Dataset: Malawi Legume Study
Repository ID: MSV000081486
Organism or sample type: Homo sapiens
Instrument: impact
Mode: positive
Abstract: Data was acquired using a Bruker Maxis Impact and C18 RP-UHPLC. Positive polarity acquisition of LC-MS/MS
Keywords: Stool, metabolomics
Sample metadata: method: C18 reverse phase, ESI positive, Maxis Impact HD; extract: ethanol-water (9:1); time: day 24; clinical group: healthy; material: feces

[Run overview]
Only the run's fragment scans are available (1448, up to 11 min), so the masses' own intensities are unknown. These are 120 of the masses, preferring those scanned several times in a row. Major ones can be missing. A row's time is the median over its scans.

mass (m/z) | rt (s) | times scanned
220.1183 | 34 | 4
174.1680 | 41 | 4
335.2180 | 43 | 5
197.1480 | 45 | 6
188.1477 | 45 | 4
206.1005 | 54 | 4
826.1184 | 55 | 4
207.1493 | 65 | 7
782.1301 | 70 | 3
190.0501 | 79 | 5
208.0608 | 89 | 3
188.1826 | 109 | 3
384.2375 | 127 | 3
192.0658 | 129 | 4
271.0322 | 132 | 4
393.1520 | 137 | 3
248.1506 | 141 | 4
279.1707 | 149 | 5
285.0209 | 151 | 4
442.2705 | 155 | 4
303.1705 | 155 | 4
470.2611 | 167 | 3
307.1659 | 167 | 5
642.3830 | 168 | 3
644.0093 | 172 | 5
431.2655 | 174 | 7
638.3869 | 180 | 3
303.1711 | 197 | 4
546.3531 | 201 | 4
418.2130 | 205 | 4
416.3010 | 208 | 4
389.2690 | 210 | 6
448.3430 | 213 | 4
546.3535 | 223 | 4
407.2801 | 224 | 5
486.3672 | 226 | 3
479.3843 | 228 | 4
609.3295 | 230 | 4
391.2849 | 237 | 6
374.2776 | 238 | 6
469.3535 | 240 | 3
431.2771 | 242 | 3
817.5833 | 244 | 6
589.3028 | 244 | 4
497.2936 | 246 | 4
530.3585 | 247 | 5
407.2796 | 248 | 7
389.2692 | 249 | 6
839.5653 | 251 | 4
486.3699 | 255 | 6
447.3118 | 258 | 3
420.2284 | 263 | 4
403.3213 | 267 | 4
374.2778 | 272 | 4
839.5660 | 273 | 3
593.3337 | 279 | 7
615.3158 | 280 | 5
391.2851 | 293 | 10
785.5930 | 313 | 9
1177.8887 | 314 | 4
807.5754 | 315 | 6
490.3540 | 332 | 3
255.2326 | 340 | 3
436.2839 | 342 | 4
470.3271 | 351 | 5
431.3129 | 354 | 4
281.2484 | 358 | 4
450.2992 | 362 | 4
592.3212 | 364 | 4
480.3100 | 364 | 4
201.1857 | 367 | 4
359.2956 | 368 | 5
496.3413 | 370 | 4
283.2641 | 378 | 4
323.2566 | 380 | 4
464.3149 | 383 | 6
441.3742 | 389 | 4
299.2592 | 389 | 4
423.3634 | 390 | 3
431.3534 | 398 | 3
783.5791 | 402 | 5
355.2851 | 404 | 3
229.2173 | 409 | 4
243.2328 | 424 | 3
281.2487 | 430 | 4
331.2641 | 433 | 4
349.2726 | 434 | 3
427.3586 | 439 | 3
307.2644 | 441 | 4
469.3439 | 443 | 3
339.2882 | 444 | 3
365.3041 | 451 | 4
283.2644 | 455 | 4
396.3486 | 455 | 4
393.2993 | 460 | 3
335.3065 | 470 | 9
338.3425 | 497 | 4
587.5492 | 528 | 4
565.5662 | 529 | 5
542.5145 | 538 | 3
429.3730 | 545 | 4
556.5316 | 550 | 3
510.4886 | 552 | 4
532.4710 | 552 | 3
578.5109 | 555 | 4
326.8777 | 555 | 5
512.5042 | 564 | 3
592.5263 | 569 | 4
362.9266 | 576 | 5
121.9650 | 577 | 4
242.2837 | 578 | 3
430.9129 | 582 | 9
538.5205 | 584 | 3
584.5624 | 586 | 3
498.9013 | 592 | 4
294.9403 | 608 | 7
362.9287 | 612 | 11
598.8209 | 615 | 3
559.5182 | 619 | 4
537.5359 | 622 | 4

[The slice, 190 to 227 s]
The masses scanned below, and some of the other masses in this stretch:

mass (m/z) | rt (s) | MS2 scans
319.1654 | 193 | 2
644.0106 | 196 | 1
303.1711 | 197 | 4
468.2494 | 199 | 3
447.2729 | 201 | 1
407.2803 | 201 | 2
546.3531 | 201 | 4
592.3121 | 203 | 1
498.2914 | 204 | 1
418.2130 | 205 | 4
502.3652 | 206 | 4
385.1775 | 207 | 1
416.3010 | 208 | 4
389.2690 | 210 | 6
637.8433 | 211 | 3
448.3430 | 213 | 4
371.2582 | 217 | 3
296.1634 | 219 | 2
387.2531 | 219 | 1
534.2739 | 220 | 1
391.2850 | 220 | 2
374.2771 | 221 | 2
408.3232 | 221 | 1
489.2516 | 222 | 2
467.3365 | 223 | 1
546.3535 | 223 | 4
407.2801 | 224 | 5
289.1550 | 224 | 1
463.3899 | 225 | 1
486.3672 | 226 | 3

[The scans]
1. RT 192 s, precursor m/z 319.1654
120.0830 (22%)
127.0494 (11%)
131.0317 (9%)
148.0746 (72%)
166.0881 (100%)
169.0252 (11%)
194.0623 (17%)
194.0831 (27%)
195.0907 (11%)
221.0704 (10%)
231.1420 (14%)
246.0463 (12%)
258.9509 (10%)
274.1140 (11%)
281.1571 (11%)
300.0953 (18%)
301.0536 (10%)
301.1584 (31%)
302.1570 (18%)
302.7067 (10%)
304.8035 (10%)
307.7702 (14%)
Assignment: The ion is C17H23N2O4+. This scan alone may not settle the call. Much of the strong signal is not assigned to this ion.

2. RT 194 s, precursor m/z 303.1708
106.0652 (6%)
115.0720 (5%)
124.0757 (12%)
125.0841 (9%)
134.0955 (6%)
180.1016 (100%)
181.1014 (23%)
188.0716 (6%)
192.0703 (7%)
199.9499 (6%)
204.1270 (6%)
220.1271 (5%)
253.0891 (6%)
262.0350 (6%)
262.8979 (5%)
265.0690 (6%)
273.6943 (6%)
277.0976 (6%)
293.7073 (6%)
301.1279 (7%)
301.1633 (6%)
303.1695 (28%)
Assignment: C17H23N2O3+; most likely C17H22N2O3 as [M+H]+. No structure assigned. Estimated probability 0.86.

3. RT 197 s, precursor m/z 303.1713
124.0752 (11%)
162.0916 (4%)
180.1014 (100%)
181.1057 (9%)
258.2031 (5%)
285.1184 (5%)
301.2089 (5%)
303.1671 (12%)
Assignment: Best ion formula, uncertain: C17H23N2O3+. Estimated probability 0.53.

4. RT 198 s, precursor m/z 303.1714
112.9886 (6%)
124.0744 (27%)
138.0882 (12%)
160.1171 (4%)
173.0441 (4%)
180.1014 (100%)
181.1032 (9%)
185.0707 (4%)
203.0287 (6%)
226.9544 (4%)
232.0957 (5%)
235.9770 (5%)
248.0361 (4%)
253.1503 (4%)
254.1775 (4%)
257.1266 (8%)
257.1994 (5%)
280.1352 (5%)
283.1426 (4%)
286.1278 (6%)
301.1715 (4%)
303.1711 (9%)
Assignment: Best ion formula, uncertain: C17H23N2O3+. Estimated probability 0.55.

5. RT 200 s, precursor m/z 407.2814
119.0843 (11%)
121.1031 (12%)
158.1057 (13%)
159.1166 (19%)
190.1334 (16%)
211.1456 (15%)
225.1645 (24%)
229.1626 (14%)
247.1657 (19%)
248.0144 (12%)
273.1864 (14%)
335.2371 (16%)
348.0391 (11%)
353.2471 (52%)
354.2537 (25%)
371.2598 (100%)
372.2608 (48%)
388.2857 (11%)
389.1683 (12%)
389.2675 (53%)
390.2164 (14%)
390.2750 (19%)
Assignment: Losses from the precursor: 2 H2O to 371.2598. Fragments with one fitting formula: 159.1166 C12H15+.

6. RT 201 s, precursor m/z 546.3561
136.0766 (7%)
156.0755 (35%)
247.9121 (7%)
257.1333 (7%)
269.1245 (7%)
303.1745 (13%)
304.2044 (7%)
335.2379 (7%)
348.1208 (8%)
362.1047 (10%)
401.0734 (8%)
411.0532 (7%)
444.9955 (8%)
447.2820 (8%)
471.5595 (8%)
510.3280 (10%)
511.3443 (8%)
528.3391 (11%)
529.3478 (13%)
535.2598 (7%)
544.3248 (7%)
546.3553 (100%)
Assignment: Best ion formula, uncertain: C30H48N3O6+. This scan alone may not settle the call.

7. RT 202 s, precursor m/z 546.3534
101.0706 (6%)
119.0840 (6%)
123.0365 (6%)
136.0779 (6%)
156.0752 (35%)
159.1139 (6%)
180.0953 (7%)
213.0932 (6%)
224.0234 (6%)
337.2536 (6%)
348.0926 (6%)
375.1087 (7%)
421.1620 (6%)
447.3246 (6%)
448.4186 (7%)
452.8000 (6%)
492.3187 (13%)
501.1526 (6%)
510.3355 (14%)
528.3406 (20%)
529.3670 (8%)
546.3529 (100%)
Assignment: Losses from the precursor: H2O to 528.3406, 3 H2O to 492.3187. Best ion formula, uncertain: C30H48N3O6+.

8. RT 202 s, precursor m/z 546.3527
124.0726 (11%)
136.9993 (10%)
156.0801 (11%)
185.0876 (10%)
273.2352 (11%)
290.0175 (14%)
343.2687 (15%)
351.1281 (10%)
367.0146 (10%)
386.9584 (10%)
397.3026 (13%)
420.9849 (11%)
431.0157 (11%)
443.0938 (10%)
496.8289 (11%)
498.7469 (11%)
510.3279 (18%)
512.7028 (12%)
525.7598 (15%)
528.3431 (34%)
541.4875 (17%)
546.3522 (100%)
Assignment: Losses from the precursor: H2O to 528.3431. Best ion formula, uncertain: C30H48N3O6+. This scan alone may not settle the call.

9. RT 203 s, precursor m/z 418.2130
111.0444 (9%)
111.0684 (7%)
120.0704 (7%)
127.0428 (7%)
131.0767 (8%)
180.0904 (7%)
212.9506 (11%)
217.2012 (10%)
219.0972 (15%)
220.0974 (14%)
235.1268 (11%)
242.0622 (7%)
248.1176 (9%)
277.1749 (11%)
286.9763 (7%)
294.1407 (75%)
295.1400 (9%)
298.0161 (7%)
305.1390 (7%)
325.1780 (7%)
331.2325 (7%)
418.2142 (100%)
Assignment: Best ion formula, uncertain: C25H28N3O3+. This scan alone may not settle the call. Estimated probability 0.83.
Ranked candidates: 0.09 Milveterol, O=CNc1cc(C(O)CNCCc2ccc(NCC(O)c3ccccc3)cc2)ccc1O as [M+H-H2O]+; 0.03 CCc1cc(C(=O)OOCc2ccccc2)c(C)nc1-c1ccc2c(ccn2C)c1 as [M+NH4]+; 0.88 something else

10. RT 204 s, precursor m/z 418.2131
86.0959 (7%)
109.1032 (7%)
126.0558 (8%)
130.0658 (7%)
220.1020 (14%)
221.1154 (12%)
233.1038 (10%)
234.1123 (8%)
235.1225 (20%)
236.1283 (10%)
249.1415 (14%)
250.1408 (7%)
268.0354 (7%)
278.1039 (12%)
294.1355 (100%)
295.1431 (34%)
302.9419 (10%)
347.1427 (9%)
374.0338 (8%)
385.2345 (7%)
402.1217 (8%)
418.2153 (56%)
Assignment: C25H28N3O3+; most likely C25H27N3O3 as [M+H]+. No structure assigned. This scan alone may not settle the call. Estimated probability 0.71.

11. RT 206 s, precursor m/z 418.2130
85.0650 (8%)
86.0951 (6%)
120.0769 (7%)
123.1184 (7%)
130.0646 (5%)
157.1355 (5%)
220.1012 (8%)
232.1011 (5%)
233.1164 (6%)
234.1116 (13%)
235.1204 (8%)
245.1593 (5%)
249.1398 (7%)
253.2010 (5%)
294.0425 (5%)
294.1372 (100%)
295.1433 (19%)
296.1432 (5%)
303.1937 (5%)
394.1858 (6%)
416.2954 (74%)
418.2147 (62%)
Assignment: C25H28N3O3+; most likely C25H27N3O3 as [M+H]+. No structure assigned. This scan alone may not settle the call. Estimated probability 0.78.
Ranked candidates: 0.07 Milveterol, O=CNc1cc(C(O)CNCCc2ccc(NCC(O)c3ccccc3)cc2)ccc1O as [M+H-H2O]+; 0.05 CCc1cc(C(=O)OOCc2ccccc2)c(C)nc1-c1ccc2c(ccn2C)c1 as [M+NH4]+; 0.88 something else

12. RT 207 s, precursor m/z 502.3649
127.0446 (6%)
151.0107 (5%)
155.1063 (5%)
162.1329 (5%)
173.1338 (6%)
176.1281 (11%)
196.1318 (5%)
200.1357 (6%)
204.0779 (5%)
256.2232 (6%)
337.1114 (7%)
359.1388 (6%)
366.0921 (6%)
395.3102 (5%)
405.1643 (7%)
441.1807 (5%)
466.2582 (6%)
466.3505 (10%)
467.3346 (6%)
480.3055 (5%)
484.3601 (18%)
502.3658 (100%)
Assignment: Fragments with one fitting formula: 173.1338 C13H17+.

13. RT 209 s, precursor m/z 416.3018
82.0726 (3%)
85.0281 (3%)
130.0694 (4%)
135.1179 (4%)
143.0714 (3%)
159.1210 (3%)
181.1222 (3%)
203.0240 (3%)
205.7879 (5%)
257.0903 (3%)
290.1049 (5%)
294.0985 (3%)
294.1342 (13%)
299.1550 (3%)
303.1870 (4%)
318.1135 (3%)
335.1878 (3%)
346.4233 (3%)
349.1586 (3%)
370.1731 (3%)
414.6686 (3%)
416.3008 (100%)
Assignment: Fragments with one fitting formula: 135.1179 C10H15+, 85.0281 C4H5O2+.

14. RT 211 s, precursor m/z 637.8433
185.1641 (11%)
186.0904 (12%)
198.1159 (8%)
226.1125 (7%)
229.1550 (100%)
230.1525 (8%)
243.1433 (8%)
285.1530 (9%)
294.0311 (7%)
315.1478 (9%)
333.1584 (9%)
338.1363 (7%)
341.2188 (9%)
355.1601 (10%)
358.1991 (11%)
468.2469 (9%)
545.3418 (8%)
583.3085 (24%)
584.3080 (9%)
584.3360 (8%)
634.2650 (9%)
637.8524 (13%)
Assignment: Unassigned.

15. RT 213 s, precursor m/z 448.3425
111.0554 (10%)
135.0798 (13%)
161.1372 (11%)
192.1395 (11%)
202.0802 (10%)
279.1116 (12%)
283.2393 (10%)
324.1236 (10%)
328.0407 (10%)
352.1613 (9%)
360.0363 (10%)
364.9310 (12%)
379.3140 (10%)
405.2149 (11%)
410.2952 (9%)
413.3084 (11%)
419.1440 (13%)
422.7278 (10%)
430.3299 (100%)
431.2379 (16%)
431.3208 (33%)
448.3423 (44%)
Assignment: Losses from the precursor: H2O to 430.3299. Best ion formula, uncertain: C27H46NO4+.

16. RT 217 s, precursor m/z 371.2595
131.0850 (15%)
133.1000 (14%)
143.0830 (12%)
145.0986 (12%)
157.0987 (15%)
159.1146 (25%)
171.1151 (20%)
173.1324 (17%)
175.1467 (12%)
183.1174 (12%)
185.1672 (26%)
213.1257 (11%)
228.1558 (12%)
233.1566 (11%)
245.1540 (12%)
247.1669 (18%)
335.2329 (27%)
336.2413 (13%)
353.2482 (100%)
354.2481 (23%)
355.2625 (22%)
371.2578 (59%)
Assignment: Losses from the precursor: H2O to 353.2482. The ion is C24H35O3+.

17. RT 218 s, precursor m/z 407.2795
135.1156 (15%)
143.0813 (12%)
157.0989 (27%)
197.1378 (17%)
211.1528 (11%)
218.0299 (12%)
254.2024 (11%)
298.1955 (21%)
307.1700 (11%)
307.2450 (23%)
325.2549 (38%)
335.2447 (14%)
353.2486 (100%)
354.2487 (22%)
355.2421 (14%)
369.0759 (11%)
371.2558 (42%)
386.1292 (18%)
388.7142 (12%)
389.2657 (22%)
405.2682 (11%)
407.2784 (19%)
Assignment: Losses from the precursor: 3 H2O to 353.2486. The ion is C24H39O5+.

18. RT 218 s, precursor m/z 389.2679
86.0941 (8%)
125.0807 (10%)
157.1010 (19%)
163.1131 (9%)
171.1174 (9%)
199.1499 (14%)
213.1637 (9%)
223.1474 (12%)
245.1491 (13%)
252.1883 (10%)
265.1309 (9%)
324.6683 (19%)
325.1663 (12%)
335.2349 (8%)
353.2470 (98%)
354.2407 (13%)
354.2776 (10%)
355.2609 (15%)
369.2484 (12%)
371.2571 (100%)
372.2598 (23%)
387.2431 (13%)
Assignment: Losses from the precursor: H2O to 371.2571, 2 H2O to 353.2470. C24H37O4+; most likely C24H36O4 as [M+H]+. No structure assigned. Estimated probability 0.90. Likely class: Steroids and steroid derivatives.
Ranked candidates: 0.34 3,12-Diketocholanic acid, CC(CCC(=O)O)C1CCC2C3CCC4CC(=O)CCC4(C)C3CC(=O)C12C as [M+H]+; 0.04 3beta,7alpha,12alpha-Trihydroxychol-5-en-24-oic Acid, CC(CCC(=O)O)C1CCC2C3C(O)C=C4CC(O)CCC4(C)C3CC(O)C12C as [M+H-H2O]+; 0.62 something else

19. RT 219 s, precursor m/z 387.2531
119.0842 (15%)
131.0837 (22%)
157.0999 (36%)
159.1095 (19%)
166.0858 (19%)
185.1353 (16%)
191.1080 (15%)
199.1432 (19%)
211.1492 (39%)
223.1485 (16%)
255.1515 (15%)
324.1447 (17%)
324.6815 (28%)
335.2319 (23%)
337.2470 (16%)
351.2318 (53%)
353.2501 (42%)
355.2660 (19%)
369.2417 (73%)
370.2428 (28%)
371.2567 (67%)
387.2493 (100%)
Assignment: Losses from the precursor: H2O to 369.2417, 2 H2O to 351.2318.

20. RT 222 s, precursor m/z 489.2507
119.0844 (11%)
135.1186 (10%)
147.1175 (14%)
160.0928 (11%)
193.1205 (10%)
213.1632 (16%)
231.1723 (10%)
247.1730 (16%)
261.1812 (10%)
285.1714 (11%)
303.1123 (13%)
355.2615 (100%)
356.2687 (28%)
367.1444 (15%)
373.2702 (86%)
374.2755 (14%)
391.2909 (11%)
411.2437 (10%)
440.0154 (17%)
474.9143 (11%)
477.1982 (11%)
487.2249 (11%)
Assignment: C24H41O8S+; most likely C24H40O8S as [M+H]+. No structure assigned. Much of the strong signal is not assigned to this ion.

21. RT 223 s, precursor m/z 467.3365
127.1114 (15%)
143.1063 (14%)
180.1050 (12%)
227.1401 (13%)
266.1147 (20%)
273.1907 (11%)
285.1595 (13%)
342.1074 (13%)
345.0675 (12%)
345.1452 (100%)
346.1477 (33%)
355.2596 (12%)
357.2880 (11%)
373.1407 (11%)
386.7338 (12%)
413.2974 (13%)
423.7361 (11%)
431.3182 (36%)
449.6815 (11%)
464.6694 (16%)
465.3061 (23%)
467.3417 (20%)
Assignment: Best ion formula, uncertain: C27H47O6+. Much of the strong signal is not assigned to this ion.

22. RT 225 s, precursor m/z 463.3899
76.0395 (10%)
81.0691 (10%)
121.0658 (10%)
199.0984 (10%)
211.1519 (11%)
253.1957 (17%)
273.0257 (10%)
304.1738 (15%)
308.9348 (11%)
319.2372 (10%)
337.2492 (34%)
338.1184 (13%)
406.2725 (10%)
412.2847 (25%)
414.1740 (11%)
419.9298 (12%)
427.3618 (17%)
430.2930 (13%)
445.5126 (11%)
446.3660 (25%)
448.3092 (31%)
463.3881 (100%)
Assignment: Best ion formula, uncertain: C28H51N2O3+.

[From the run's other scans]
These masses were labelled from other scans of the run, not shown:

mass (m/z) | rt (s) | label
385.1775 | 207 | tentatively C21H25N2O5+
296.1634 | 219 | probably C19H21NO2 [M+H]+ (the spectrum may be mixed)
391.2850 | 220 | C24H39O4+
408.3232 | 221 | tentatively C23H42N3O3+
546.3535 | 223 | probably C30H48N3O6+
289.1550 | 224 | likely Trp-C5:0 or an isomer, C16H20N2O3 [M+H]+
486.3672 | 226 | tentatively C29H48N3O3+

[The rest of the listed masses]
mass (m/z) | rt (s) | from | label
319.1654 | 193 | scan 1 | probably C17H23N2O4+ (the spectrum may be mixed)
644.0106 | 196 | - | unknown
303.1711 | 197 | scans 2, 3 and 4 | probably C17H22N2O3 [M+H]+
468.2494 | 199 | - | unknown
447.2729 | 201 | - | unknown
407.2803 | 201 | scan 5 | unknown
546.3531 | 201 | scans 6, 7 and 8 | tentatively C30H48N3O6+
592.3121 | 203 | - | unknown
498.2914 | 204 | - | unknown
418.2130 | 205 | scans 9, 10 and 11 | probably C25H27N3O3 [M+H]+
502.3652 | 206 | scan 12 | unknown
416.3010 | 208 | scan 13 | unknown
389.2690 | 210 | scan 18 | probably C24H36O4 [M+H]+
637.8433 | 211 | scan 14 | unknown
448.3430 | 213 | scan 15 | tentatively C27H46NO4+
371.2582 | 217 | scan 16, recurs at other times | probably C24H35O3+ (perhaps background, or a peak's tail)
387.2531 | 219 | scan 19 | unknown
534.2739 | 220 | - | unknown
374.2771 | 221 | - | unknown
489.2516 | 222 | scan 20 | probably C24H40O8S [M+H]+ (the spectrum may be mixed)
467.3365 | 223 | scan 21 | tentatively C27H47O6+ (the spectrum may be mixed)
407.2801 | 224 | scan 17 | probably C24H39O5+
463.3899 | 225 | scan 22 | tentatively C28H51N2O3+